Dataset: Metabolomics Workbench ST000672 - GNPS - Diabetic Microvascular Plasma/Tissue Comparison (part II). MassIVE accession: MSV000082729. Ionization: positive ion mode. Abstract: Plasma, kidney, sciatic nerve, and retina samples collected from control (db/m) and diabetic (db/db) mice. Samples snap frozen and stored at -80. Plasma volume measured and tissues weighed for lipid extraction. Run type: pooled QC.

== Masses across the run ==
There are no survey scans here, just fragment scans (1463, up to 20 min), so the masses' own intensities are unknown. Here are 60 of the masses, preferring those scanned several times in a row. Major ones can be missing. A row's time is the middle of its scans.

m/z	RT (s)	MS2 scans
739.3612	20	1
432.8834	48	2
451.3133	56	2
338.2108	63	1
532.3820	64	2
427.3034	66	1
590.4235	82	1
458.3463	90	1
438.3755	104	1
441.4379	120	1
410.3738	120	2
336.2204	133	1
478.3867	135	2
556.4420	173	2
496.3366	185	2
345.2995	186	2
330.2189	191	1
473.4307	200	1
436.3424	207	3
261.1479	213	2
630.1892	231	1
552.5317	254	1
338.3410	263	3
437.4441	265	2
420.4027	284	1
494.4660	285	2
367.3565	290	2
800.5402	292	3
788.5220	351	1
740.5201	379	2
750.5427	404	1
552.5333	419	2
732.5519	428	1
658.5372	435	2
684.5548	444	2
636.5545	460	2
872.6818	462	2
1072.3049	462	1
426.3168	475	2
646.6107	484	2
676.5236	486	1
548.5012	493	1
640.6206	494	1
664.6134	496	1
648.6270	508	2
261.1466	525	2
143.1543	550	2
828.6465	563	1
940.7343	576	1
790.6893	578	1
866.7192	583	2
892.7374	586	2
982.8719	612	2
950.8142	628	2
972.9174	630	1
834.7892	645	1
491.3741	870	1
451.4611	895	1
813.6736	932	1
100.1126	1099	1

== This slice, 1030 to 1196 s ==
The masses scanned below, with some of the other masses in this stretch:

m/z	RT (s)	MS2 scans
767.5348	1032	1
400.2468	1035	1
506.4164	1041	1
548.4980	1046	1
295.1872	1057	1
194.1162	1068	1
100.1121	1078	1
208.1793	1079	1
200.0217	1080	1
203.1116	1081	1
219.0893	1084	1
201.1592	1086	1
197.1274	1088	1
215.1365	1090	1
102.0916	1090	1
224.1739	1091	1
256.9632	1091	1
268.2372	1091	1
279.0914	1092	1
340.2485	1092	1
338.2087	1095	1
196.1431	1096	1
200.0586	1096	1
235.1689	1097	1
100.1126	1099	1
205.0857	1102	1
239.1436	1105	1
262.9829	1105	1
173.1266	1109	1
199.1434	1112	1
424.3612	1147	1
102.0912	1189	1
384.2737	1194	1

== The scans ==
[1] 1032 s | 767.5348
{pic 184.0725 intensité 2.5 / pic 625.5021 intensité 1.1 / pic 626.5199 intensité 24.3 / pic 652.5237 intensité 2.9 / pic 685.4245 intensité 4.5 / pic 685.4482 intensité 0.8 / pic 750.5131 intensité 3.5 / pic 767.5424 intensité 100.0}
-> Neutral losses: NH3 to 750.5131, C2H8NO4P to 626.5199. Formula: undetermined. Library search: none.

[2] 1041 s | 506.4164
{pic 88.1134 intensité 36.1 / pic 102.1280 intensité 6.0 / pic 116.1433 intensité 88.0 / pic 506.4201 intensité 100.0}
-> Small ions: 116.1433 C7H18N+, 102.1280 C6H16N+. Formula: undetermined. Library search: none.

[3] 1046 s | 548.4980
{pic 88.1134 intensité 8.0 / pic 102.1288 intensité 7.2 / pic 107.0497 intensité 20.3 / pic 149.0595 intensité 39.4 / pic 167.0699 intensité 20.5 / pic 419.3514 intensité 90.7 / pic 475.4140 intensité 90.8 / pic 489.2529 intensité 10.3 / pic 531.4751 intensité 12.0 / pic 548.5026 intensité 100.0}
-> Likely Irganox 1076, CCCCCCCCCCCCCCCCCCOC(=O)CCc1cc(C(C)(C)C)c(O)c(C(C)(C)C)c1 or a close isomer (C35H62O3, [M+NH4]+). (p = 0.86). Likely class: Fatty Acyls.
Chance of each structure for C35H62O3 [M+NH4]+: Irganox 1076, CCCCCCCCCCCCCCCCCCOC(=O)CCc1cc(C(C)(C)C)c(O)c(C(C)(C)C)c1, p=0.38; octadecyl 3-(2,3-ditert-butyl-4-hydroxyphenyl)propanoate, CCCCCCCCCCCCCCCCCCOC(=O)CCc1ccc(O)c(C(C)(C)C)c1C(C)(C)C, p=0.03; not listed, p=0.59
Peaks: 107.0497 C7H7O+; 149.0595 C9H9O2+; 167.0699 C9H11O3+; 419.3514 C27H47O3+; 475.4140 C31H55O3+; 531.4751 C35H63O3+; 548.5026 precursor

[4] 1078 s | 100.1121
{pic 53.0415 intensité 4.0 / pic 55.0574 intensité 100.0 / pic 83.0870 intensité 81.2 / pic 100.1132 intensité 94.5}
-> Ion formula C6H14N+; adduct and structure open.

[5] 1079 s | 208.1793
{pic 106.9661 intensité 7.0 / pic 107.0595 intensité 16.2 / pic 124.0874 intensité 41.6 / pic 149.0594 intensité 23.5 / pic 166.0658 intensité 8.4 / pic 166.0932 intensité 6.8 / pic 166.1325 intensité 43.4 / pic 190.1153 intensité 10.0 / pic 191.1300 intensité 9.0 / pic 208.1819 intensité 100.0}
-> Ion formula probably C12H22N3+. This spectrum alone may not be enough to confirm it.

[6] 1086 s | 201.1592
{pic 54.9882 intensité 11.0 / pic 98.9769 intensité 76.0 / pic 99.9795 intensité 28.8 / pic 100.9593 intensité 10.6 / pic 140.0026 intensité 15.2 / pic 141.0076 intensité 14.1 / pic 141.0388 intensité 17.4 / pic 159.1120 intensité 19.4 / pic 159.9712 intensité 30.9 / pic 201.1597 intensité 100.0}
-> Neutral losses: C3H6 to 159.1120. Formula: undetermined. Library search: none.

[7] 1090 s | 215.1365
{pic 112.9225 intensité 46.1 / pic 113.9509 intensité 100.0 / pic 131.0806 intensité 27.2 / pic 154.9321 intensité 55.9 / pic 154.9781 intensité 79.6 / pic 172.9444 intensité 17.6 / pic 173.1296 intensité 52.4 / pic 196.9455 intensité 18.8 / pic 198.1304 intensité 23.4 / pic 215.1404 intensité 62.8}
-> Small ions: 131.0806 C5H11N2O2+. Formula: undetermined. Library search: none.

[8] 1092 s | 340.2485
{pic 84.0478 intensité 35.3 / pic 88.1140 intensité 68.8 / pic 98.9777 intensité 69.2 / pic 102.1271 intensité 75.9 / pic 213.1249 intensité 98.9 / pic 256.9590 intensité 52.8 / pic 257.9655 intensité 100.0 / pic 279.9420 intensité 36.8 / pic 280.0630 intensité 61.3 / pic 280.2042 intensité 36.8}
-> Small ions: 102.1271 C6H16N+. Formula: undetermined. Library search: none.

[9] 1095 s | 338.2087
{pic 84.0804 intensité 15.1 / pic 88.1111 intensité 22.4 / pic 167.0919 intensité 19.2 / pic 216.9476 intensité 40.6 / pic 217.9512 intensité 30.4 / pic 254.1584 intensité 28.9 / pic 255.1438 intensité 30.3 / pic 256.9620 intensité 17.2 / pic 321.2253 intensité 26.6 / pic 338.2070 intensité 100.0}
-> Small ions: 88.1111 C5H14N+, 84.0804 C5H10N+. Possible markers: 84.0804 (lysine or pipecolate immonium). Formula: undetermined. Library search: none.

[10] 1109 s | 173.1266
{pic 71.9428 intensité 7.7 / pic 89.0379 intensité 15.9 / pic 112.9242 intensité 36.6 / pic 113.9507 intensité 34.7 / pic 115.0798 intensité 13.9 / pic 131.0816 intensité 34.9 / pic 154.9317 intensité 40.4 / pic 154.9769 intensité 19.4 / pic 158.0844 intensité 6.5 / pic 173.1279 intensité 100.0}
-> Small ions: 131.0816 C5H11N2O2+. Formula: undetermined. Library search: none.

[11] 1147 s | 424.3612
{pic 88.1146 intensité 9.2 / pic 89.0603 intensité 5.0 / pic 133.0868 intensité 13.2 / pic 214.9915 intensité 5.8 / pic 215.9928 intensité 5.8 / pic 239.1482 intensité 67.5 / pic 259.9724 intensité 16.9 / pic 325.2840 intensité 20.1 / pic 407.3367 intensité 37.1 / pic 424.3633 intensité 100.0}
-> [M+NH4]+ of C22H46O6; a weak lead is Laureth-5, CCCCCCCCCCCCOCCOCCOCCOCCOCCO or something close to it. This spectrum alone may not be enough to confirm it. (p = 0.51).
Chance of each structure for C22H46O6 [M+NH4]+: Laureth-5, CCCCCCCCCCCCOCCOCCOCCOCCOCCO, p=0.39; not listed, p=0.61
Peaks: 239.1482 C10H23O6+; 407.3367 C22H47O6+; 424.3633 precursor

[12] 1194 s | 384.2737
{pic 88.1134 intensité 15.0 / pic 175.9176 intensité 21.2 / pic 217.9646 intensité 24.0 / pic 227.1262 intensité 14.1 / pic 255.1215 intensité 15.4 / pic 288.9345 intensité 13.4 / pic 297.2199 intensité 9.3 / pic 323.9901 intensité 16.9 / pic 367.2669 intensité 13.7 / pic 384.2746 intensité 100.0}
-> Formula: undetermined. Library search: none.

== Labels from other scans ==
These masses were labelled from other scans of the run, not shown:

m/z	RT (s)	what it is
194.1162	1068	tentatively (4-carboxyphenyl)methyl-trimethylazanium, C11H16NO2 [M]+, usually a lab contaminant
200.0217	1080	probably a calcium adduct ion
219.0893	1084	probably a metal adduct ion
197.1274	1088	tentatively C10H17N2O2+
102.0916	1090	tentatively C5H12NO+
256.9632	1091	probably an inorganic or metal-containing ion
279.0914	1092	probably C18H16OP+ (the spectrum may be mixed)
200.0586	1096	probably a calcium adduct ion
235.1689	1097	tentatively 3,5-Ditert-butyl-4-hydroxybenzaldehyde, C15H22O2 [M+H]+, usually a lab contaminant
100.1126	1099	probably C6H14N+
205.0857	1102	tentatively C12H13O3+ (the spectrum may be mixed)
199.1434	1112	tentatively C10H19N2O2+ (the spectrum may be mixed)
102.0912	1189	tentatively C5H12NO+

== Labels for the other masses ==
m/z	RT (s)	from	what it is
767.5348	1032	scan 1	unlabelled
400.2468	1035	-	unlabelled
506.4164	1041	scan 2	unlabelled
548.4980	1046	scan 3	likely Irganox 1076 or an isomer, C35H62O3 [M+NH4]+, usually a lab contaminant
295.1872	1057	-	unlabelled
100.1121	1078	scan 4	probably C6H14N+
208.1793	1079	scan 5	tentatively C12H22N3+
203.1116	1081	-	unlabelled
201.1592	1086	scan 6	unlabelled
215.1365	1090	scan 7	unlabelled
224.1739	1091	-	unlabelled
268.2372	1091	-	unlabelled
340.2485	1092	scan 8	unlabelled
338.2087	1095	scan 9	unlabelled
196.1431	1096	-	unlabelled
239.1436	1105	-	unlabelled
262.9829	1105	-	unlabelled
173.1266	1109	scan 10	unlabelled
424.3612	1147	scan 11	tentatively Laureth-5 or an isomer, C22H46O6 [M+NH4]+, usually a lab contaminant
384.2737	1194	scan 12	unlabelled